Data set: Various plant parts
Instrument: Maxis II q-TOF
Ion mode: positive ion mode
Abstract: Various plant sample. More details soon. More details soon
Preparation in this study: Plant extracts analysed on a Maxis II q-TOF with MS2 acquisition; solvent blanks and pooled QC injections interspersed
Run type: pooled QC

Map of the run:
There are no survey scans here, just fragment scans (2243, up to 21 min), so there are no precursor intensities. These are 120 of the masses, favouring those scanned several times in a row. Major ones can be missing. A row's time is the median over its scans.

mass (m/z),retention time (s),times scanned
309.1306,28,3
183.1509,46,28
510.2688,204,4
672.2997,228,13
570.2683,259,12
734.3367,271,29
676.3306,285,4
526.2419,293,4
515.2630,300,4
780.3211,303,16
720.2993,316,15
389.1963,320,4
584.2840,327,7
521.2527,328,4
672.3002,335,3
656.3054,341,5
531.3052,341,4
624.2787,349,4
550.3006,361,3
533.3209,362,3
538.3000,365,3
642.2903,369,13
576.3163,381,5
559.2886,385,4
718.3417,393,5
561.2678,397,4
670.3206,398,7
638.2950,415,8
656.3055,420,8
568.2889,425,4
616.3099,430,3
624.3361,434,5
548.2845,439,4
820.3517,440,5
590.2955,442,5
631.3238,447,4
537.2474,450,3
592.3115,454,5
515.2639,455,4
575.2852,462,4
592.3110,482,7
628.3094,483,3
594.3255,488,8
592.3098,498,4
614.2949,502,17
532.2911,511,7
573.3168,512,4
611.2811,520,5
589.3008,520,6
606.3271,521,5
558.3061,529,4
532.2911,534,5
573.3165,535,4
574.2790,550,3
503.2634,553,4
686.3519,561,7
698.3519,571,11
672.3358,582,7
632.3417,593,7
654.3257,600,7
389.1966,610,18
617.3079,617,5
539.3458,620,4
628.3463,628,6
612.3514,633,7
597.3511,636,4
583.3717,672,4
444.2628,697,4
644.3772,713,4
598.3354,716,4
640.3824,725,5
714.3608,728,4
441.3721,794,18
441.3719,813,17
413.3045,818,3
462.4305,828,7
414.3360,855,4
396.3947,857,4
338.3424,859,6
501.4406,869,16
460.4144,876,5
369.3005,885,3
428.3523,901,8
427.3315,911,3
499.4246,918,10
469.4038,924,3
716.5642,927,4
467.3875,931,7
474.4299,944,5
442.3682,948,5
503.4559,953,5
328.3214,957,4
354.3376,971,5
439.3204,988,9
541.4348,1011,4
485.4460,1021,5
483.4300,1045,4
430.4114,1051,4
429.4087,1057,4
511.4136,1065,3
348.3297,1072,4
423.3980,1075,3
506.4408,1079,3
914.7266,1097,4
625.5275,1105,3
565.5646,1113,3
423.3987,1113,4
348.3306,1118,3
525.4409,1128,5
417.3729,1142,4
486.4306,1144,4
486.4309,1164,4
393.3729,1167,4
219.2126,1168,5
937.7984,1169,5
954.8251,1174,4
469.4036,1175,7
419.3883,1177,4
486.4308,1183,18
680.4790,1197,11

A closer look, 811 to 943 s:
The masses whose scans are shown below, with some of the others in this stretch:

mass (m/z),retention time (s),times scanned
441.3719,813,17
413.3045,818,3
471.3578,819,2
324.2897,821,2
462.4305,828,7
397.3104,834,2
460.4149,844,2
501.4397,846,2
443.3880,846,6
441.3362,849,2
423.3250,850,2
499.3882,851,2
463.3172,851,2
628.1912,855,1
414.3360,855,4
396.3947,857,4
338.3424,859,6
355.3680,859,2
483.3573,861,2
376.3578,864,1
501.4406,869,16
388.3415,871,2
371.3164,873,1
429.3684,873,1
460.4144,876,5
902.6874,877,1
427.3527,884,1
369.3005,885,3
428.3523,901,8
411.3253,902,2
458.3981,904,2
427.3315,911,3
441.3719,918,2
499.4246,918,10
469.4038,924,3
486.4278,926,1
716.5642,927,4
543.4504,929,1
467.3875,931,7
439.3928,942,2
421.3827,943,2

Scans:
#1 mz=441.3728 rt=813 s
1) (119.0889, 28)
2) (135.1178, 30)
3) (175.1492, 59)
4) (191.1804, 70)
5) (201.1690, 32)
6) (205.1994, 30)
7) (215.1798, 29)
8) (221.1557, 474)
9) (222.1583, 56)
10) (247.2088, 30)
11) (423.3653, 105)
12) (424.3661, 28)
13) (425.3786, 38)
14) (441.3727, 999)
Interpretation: The ion is C30H49O2+.
Peaks:
- 441.3727 = C30H49O2+ (precursor)
- 423.3653 = C30H47O+ loss of H2O
- 221.1557 = C14H21O2+
- 215.1798 = C16H23+
- 191.1804 = C14H23+
- 175.1492 = C13H19+
- 135.1178 = C10H15+

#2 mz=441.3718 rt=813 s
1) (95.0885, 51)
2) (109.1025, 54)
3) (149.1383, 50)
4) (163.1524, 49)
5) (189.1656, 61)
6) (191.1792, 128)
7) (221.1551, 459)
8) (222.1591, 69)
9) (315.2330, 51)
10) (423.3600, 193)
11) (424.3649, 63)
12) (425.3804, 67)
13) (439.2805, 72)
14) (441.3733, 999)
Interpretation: Ion C30H49O2+, likely [M+H]+ of C30H48O2; structure open. This scan alone may not settle the call.
Peaks:
- 441.3733 = C30H49O2+ (precursor)
- 423.3600 = C30H47O+ loss of H2O
- 315.2330 = C21H31O2+
- 221.1551 = C14H21O2+
- 191.1792 = C14H23+
- 189.1656 = C14H21+
- 109.1025 = C8H13+
Chance of each structure for C30H48O2 [M+H]+:
- 11-oxo-beta-amyrin, CC1(C)CCC2(C)CCC3(C)C(=CC(=O)C4C5(C)CCC(O)C(C)(C)C5CCC43C)C2C1: 5%
- 11-oxo-alpha-amyrin, CC1CCC2(C)CCC3(C)C(=CC(=O)C4C5(C)CCC(O)C(C)(C)C5CCC43C)C2C1C: 5%
- Roburic acid, C=C(C)C1CCC2(C)C(CC=C3C4C(C)C(C)CCC4(C)CCC32C)C1(C)CCC(=O)O: 3%
- other: 87%

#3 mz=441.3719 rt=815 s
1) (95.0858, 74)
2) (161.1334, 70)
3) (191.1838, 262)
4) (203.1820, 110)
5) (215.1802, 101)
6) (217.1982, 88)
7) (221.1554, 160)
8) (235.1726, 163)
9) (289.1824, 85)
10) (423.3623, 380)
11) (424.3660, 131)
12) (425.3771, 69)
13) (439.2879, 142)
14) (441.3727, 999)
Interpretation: Ion C30H49O2+, likely [M+H]+ of C30H48O2; structure open. This scan alone may not settle the call.
Peaks:
- 441.3727 = C30H49O2+ (precursor)
- 423.3623 = C30H47O+ loss of H2O
- 221.1554 = C14H21O2+
- 215.1802 = C16H23+
- 161.1334 = C12H17+
- 95.0858 = C7H11+

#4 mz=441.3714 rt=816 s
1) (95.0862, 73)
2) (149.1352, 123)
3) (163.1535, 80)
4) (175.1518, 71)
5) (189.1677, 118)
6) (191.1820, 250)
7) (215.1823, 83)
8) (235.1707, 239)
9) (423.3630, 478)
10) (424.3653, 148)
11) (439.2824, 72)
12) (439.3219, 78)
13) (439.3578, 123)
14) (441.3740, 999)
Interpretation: The ion is C30H49O2+.

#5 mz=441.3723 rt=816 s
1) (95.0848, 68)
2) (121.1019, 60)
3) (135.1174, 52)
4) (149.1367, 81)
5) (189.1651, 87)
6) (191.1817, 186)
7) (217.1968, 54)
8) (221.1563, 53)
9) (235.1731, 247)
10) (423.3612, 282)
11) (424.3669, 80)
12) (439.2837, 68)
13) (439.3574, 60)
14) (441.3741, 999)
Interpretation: Ion C30H49O2+, likely [M+H]+ of C30H48O2; structure open.

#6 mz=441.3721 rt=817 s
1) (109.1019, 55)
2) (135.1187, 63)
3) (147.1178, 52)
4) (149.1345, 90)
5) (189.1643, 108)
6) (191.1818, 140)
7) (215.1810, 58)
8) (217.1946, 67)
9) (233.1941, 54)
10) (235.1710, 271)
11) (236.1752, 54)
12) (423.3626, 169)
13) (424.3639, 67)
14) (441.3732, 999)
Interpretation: Ion C30H49O2+, likely [M+H]+ of C30H48O2; structure open. Likely class: Prenol lipids.
Peaks:
- 441.3732 = C30H49O2+ (precursor)
- 423.3626 = C30H47O+ loss of H2O
- 235.1710 = C15H23O2+
- 217.1946 = C16H25+
- 215.1810 = C16H23+
- 189.1643 = C14H21+
- 147.1178 = C11H15+
- 109.1019 = C8H13+

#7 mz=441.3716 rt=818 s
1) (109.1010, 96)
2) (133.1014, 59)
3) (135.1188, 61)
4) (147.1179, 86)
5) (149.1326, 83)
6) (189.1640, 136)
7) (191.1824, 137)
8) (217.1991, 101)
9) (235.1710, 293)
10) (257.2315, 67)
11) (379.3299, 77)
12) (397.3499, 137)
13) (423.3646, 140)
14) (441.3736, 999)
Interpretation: Ion C30H49O2+, likely [M+H]+ of C30H48O2; structure open. Likely class: Prenol lipids.
Peaks:
- 441.3736 = C30H49O2+ (precursor)
- 423.3646 = C30H47O+ loss of H2O
- 397.3499 = C28H45O+ loss of C2H4O
- 235.1710 = C15H23O2+
- 189.1640 = C14H21+
- 149.1326 = C11H17+
- 147.1179 = C11H15+
- 133.1014 = C10H13+
- 109.1010 = C8H13+

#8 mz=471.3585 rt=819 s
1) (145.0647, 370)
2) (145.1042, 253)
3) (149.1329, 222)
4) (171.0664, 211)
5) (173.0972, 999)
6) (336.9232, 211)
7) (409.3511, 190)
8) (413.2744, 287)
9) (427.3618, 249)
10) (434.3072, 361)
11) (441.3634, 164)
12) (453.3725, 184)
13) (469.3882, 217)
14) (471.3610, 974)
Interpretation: Candidate ion formulas, none certain: C29H47N2O3+, score 0.09. Small ions: 149.1329 C11H17+.

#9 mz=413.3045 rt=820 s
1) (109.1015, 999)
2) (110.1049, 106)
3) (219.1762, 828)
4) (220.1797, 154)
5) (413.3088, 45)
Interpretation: Tentative composition C27H41O3+.
Peaks:
- 413.3088 = C27H41O3+ (precursor)
- 219.1762 = C15H23O+
- 109.1015 = C8H13+
Chance of each structure for C27H40O3 [M+H]+:
- CCCCC=CC(C)=CC=CC(=O)OC1CCC2CC(=O)C(=C(C)C)CC2(C)C1C (in silico): 8%
- CC=CCCC=CCCC=CC(=O)OC(=O)C=C(C)CCC=C(C)CCC=C(C)C: 6%
- other: 86%

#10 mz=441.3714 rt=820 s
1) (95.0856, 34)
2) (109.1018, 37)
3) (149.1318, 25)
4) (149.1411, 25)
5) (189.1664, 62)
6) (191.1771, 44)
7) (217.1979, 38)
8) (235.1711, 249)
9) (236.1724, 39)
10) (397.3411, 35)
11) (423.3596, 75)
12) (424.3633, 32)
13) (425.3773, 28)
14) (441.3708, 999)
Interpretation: Ion C30H49O2+, likely [M+H]+ of C30H48O2; structure open. Likely class: Prenol lipids.
Peaks:
- 423.3596 = C30H47O+ loss of H2O
- 397.3411 = C28H45O+ loss of C2H4O
- 235.1711 = C15H23O2+
- 191.1771 = C14H23+
- 149.1318 = C11H17+
- 109.1018 = C8H13+
- 95.0856 = C7H11+

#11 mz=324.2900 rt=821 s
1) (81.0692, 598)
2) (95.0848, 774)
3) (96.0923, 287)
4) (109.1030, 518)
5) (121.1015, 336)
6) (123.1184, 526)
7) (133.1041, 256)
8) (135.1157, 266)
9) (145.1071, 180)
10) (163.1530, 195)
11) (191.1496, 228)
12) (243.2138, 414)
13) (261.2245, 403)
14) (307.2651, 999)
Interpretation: The ion is C20H38NO2+.
Peaks:
- 307.2651 = C20H35O2+ loss of NH3
- 135.1157 = C10H15+
- 123.1184 = C9H15+
- 121.1015 = C9H13+
- 95.0848 = C7H11+
- 81.0692 = C6H9+

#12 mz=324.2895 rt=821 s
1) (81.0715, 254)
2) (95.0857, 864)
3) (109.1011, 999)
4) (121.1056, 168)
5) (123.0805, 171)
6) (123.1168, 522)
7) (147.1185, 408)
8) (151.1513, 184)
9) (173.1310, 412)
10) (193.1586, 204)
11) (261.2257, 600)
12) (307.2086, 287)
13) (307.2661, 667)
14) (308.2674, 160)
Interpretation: Ion C20H38NO2+, likely [M+NH4]+ of C20H34O2; structure open.
Peaks:
- 307.2661 = C20H35O2+ loss of NH3
- 193.1586 = C13H21O+
- 173.1310 = C13H17+
- 123.1168 = C9H15+
- 123.0805 = C8H11O+
- 109.1011 = C8H13+
- 95.0857 = C7H11+
- 81.0715 = C6H9+

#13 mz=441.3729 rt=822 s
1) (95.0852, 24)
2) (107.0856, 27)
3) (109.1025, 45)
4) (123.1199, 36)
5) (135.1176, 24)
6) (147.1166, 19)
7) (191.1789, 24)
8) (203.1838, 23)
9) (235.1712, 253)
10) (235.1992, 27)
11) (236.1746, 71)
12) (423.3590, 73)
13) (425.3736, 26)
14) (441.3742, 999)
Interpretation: The ion is C30H49O2+.
Peaks:
- 441.3742 = C30H49O2+ (precursor)
- 423.3590 = C30H47O+ loss of H2O
- 235.1712 = C15H23O2+
- 191.1789 = C14H23+
- 147.1166 = C11H15+
- 135.1176 = C10H15+
- 109.1025 = C8H13+
- 107.0856 = C8H11+
- 95.0852 = C7H11+
Chance of each structure for C30H48O2 [M+H]+:
- 11-oxo-alpha-amyrin, CC1CCC2(C)CCC3(C)C(=CC(=O)C4C5(C)CCC(O)C(C)(C)C5CCC43C)C2C1C: 8%
- Roburic acid, C=C(C)C1CCC2(C)C(CC=C3C4C(C)C(C)CCC4(C)CCC32C)C1(C)CCC(=O)O: 4%
- other: 88%

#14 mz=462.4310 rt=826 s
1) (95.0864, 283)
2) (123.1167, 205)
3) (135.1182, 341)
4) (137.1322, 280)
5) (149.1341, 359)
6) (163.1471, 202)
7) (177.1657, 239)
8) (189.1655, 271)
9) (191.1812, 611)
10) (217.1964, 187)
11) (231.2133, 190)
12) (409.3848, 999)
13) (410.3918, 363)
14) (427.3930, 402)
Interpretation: Ion C30H56NO2+, likely [M+NH4]+ of C30H52O2; structure open.
Peaks:
- 427.3930 = C30H51O+ loss of H2O + NH3
- 409.3848 = C30H49+ loss of 2 H2O + NH3
- 217.1964 = C16H25+
- 191.1812 = C14H23+
- 189.1655 = C14H21+
- 163.1471 = C12H19+
- 137.1322 = C10H17+
- 135.1182 = C10H15+
- 123.1167 = C9H15+
- 95.0864 = C7H11+

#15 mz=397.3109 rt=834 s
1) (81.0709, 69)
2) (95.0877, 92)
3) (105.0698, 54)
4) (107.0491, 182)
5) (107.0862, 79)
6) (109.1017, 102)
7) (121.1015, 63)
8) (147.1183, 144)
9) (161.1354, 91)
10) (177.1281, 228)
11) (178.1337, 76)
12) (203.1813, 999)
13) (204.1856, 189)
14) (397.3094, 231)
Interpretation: [M+H]+ of C27H40O2; probably delta-Tocotrienol, CC(C)=CCCC(C)=CCCC(C)=CCCC1(C)CCc2cc(O)cc(C)c2O1 or a near isomer. This scan alone may not settle the call.
Peaks:
- 397.3094 = C27H41O2+ (precursor)
- 203.1813 = C15H23+
- 177.1281 = C12H17O+
- 147.1183 = C11H15+
- 121.1015 = C9H13+
- 109.1017 = C8H13+
- 107.0862 = C8H11+
- 107.0491 = C7H7O+
- 105.0698 = C8H9+
- 81.0709 = C6H9+
Chance of each structure for C27H40O2 [M+H]+:
- delta-Tocotrienol, CC(C)=CCCC(C)=CCCC(C)=CCCC1(C)CCc2cc(O)cc(C)c2O1: 18%
- other: 82%

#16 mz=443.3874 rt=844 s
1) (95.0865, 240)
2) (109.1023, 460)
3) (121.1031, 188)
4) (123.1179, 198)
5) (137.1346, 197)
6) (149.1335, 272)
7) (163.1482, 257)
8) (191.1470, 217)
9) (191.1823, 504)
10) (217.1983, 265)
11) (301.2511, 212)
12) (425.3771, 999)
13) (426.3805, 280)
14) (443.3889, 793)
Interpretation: Ion C30H51O2+, likely [M+H]+ of C30H50O2; structure open. This scan alone may not settle the call.
Peaks:
- 443.3889 = C30H51O2+ (precursor)
- 425.3771 = C30H49O+ loss of H2O
- 301.2511 = C21H33O+
- 163.1482 = C12H19+
- 149.1335 = C11H17+
- 123.1179 = C9H15+
- 109.1023 = C8H13+
- 95.0865 = C7H11+
Chance of each structure for C30H50O2 [M+H]+:
- 29-Hydroxyfriedelan-3-one, CC1C(=O)CCC2C1(C)CCC1C2(C)CCC2(C)C3CC(C)(CO)CCC3(C)CCC12C: 6%
- CERIN, CC1C(=O)C(O)CC2C1(C)CCC1C2(C)CCC2(C)C3CC(C)(C)CCC3(C)CCC12C: 4%
- other: 90%

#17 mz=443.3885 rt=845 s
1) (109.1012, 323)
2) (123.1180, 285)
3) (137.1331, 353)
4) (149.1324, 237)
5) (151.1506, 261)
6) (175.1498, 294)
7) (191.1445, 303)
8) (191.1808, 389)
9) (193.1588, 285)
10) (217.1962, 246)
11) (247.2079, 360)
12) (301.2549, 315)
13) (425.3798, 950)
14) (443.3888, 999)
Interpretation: The ion is C30H51O2+. This scan alone may not settle the call.
Peaks:
- 443.3888 = C30H51O2+ (precursor)
- 425.3798 = C30H49O+ loss of H2O
- 301.2549 = C21H33O+
- 247.2079 = C17H27O+
- 217.1962 = C16H25+
- 193.1588 = C13H21O+
- 191.1808 = C14H23+
- 191.1445 = C13H19O+
- 175.1498 = C13H19+
- 149.1324 = C11H17+
- 137.1331 = C10H17+
- 123.1180 = C9H15+
- 109.1012 = C8H13+

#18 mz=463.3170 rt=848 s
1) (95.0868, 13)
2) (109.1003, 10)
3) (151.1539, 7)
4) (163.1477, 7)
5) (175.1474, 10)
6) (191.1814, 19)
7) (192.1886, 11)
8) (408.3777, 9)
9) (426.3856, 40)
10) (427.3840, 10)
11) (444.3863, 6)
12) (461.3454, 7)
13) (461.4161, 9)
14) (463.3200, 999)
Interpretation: The ion is C29H44NaO3+. This ion alone may not settle the call.

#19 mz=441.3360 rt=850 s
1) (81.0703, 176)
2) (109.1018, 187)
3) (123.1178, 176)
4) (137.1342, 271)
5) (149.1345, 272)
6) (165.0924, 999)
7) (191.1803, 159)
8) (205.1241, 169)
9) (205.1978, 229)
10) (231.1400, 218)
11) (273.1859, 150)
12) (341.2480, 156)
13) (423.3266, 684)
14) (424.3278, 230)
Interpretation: Ion C29H45O3+, likely [M+H]+ of C29H44O3; structure open.
Peaks:
- 423.3266 = C29H43O2+ loss of H2O
- 341.2480 = C23H33O2+
- 273.1859 = C18H25O2+
- 231.1400 = C15H19O2+
- 205.1241 = C13H17O2+
- 191.1803 = C14H23+
- 165.0924 = C10H13O2+
- 123.1178 = C9H15+
- 109.1018 = C8H13+
- 81.0703 = C6H9+
Chance of each structure for C29H44O3 [M+H]+:
- Vatiquinone, CC(C)=CCCC(C)=CCCC(C)=CCCC(C)(O)CCC1=C(C)C(=O)C(C)=C(C)C1=O: 18%
- 13'-hydroxy-alpha-tocotrienol, CC(=CCCC(C)=CCCC(C)=CCCC1(C)CCc2c(C)c(O)c(C)c(C)c2O1)CO: 6%
- other: 76%

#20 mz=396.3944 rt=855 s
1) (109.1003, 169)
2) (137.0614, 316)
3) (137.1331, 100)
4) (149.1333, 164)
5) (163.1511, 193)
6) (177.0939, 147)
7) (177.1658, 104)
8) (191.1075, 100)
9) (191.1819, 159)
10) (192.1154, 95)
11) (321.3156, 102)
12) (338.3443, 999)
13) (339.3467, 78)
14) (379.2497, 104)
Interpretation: Tentative composition C24H50N3O+. This ion alone may not settle the call.
Peaks:
- 338.3443 = C22H44NO+ loss of C2H6N2
- 321.3156 = C22H41O+ loss of C2H9N3
- 149.1333 = C11H17+
- 137.1331 = C10H17+
- 109.1003 = C8H13+

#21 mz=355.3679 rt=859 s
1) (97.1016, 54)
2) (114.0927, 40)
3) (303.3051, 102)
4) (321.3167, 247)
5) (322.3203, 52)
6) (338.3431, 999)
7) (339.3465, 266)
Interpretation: Tentative composition C22H47N2O+.
Peaks:
- 338.3431 = C22H44NO+ loss of NH3
- 114.0927 = C6H12NO+
- 97.1016 = C7H13+

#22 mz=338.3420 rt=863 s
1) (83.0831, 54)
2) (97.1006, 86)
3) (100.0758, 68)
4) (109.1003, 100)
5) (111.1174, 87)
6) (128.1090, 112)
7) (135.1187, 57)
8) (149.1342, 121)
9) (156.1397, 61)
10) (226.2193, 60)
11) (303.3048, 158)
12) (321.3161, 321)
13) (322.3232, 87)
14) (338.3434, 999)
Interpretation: Lipid FA 22:1 amide (C22H43NO, [M+H]+); chains and positions are not fixed.
Peaks:
- 338.3434 = C22H44NO+ (precursor)
- 321.3161 = C22H41O+ loss of NH3
- 303.3048 = C22H39+ loss of H2O + NH3
- 156.1397 = C9H18NO+
- 111.1174 = C8H15+
- 109.1003 = C8H13+
- 100.0758 = C5H10NO+
- 97.1006 = C7H13+

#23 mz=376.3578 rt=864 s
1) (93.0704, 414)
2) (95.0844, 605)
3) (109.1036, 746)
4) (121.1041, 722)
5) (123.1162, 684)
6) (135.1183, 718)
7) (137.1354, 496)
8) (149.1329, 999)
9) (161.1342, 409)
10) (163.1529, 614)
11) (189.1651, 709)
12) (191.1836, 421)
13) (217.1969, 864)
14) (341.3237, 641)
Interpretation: Ion C25H46NO+, likely [M+NH4]+ of C25H42O; structure open.
Peaks:
- 217.1969 = C16H25+
- 189.1651 = C14H21+
- 149.1329 = C11H17+
- 135.1183 = C10H15+
- 123.1162 = C9H15+
- 95.0844 = C7H11+
- 93.0704 = C7H9+

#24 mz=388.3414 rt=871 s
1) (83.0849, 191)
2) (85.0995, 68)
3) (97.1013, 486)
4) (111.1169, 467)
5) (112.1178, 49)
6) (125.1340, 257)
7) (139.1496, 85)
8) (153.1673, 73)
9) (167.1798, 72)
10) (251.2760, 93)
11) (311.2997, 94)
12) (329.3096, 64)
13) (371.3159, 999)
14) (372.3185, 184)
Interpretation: Ion C22H46NO4+, likely [M+NH4]+ of C22H42O4; structure open.
Peaks:
- 371.3159 = C22H43O4+ loss of NH3
- 167.1798 = C12H23+
- 139.1496 = C10H19+
- 125.1340 = C9H17+
- 111.1169 = C8H15+
- 97.1013 = C7H13+
- 85.0995 = C6H13+
- 83.0849 = C6H11+

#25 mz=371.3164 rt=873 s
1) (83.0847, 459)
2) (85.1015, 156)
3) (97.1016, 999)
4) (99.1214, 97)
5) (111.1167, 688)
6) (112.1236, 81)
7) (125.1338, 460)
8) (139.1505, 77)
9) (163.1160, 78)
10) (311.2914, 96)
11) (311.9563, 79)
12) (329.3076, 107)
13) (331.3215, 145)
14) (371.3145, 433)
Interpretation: Comes out with scan 24, and the two masses fit one molecule, C22H42O4, as [M+NH4]+ there and [M+H]+ here. That would make the ion C22H43O4+.
Peaks:
- 371.3145 = C22H43O4+ (precursor)
- 329.3076 = C20H41O3+ loss of C2H2O
- 311.2914 = C20H39O2+ loss of C2H4O2
- 125.1338 = C9H17+
- 111.1167 = C8H15+
- 97.1016 = C7H13+
- 85.1015 = C6H13+
- 83.0847 = C6H11+

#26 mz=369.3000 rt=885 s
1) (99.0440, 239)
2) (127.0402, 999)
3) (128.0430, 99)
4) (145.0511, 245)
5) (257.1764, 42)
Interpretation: Ion C22H41O4+, likely [M+H]+ of C22H40O4; structure open.
Peaks:
- 257.1764 = C14H25O4+
- 145.0511 = C6H9O4+
- 127.0402 = C6H7O3+
- 99.0440 = C5H7O2+

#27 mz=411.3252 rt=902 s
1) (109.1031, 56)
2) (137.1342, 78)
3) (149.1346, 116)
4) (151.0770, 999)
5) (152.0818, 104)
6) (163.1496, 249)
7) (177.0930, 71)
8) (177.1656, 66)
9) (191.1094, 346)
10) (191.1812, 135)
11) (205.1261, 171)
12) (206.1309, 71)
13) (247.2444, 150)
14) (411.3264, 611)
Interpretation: The ion is C28H43O2+. Much of the strong signal is not assigned to this ion.

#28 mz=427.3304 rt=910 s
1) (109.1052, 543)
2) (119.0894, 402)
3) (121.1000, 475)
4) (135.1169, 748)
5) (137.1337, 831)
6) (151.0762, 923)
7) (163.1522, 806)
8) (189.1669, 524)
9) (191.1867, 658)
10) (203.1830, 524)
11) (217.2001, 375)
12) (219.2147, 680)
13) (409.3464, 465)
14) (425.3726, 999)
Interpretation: Small ions: 137.1337 C10H17+.

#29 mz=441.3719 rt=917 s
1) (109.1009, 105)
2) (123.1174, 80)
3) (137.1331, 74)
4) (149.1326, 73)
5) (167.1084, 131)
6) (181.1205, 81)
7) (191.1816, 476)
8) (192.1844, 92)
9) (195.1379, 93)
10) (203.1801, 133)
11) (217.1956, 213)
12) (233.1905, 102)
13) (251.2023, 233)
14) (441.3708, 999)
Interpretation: The ion is C30H49O2+.
Peaks:
- 441.3708 = C30H49O2+ (precursor)
- 251.2023 = C16H27O2+
- 233.1905 = C16H25O+
- 217.1956 = C16H25+
- 203.1801 = C15H23+
- 195.1379 = C12H19O2+
- 181.1205 = C11H17O2+
- 149.1326 = C11H17+
- 137.1331 = C10H17+
- 123.1174 = C9H15+
- 109.1009 = C8H13+

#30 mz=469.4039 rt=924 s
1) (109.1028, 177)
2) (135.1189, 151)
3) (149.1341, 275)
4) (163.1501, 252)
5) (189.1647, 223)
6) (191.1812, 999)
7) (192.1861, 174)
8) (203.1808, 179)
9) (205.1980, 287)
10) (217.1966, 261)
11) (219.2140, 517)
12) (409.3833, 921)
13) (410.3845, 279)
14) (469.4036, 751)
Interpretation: Ion C32H53O2+, likely [M+H]+ of C32H52O2; structure open.
Peaks:
- 469.4036 = C32H53O2+ (precursor)
- 409.3833 = C30H49+ loss of C2H4O2
- 217.1966 = C16H25+
- 203.1808 = C15H23+
- 191.1812 = C14H23+
- 189.1647 = C14H21+
- 149.1341 = C11H17+
- 109.1028 = C8H13+
Chance of each structure for C32H52O2 [M+H]+:
- beta-amyrin acetate, CC(=O)OC1CCC2(C)C(CCC3(C)C2CC=C2C4CC(C)(C)CCC4(C)CCC23C)C1(C)C: 5%
- CC(=O)OC1CCC2(C)C(CCC3(C)C2CC=C2C4C(C)C(C)CCC4(C)CCC23C)C1(C)C: 5%
- other: 90%

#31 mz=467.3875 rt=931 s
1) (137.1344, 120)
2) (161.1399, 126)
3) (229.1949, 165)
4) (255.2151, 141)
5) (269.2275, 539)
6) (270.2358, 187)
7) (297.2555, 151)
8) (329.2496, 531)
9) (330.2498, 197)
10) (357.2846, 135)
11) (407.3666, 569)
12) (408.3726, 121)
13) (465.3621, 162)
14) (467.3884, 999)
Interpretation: The ion is C32H51O2+.
Peaks:
- 467.3884 = C32H51O2+ (precursor)
- 407.3666 = C30H47+ loss of C2H4O2
- 329.2496 = C22H33O2+
- 297.2555 = C22H33+
- 269.2275 = C20H29+
- 229.1949 = C17H25+

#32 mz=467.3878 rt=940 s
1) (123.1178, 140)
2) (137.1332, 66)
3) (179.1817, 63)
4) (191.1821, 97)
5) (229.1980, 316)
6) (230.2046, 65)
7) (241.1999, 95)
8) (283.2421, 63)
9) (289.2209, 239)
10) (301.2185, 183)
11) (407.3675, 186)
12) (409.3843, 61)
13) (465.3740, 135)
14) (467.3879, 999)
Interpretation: The ion is C32H51O2+.

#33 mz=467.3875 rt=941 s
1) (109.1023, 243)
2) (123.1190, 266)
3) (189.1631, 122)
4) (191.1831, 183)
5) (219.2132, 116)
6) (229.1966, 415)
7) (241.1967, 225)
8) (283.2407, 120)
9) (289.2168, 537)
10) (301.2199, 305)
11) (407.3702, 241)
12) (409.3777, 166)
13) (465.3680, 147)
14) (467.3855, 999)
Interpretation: The ion is C32H51O2+.
Peaks:
- 467.3855 = C32H51O2+ (precursor)
- 409.3777 = C30H49+ loss of C2H2O2
- 407.3702 = C30H47+ loss of C2H4O2
- 289.2168 = C19H29O2+
- 283.2407 = C21H31+
- 241.1967 = C18H25+
- 229.1966 = C17H25+
- 189.1631 = C14H21+
- 109.1023 = C8H13+

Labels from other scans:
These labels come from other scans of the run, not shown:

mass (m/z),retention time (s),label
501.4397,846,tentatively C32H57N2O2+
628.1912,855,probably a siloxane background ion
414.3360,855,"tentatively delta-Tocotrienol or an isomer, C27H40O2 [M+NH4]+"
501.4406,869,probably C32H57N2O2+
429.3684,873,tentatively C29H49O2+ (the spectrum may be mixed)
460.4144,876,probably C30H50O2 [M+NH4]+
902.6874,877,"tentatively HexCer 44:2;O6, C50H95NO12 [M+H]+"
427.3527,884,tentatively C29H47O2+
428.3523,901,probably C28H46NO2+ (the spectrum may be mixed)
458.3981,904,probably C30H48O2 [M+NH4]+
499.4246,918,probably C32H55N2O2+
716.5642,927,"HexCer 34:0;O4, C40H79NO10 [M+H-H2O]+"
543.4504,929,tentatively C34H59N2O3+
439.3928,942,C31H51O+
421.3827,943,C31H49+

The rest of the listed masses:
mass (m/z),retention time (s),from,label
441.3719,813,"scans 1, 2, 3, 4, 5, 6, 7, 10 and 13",probably C30H48O2 [M+H]+
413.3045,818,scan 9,tentatively C27H41O3+
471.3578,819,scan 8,unassigned
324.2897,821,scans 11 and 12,probably C20H34O2 [M+NH4]+
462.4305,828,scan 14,probably C30H52O2 [M+NH4]+
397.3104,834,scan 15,"likely delta-Tocotrienol or an isomer, C27H40O2 [M+H]+"
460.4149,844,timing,probably [M+NH4]+ of the molecule that gives 443.3880 (C30H50O2)
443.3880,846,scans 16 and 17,probably C30H50O2 [M+H]+
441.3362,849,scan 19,probably C29H44O3 [M+H]+
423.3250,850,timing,probably [M+H-H2O]+ of the molecule that gives 441.3362 (C29H44O3)
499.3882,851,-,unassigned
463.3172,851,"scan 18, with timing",probably [M+Na]+ of the molecule that gives 441.3362 (C29H44O3)
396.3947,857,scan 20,tentatively C24H50N3O+
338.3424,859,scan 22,"FA 22:1 amide, C22H43NO [M+H]+, usually a lab contaminant"
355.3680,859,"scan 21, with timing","probably [M+NH4]+ of the molecule that gives 338.3424 (FA 22:1 amide), usually a lab contaminant"
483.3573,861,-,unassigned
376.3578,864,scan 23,probably C25H42O [M+NH4]+
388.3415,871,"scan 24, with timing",probably [M+NH4]+ of the molecule that gives 371.3164 (C22H42O4)
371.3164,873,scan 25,probably C22H42O4 [M+H]+
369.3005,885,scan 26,probably C22H40O4 [M+H]+
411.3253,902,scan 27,probably C28H43O2+ (the spectrum may be mixed)
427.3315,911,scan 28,unassigned
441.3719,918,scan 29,C30H49O2+
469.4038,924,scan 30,probably C32H52O2 [M+H]+
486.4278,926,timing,probably [M+NH4]+ of the molecule that gives 469.4038 (C32H52O2)
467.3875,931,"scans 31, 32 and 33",C32H51O2+

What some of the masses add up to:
- At 846 s, 2 masses probably come from one molecule, C30H50O2: 443.3880 [M+H]+ and 460.4149 [M+NH4]+.
- At 849 s, 3 masses probably come from one molecule, C29H44O3: 441.3362 [M+H]+, 463.3172 [M+Na]+ and 423.3250 [M+H-H2O]+.
- At 859 s, 2 masses probably come from one molecule, FA 22:1 amide (C22H43NO), usually a lab contaminant: 338.3424 [M+H]+ and 355.3680 [M+NH4]+.
- At 873 s, 2 masses probably come from one molecule, C22H42O4: 371.3164 [M+H]+ and 388.3415 [M+NH4]+.
- At 924 s, 2 masses probably come from one molecule, C32H52O2: 469.4038 [M+H]+ and 486.4278 [M+NH4]+.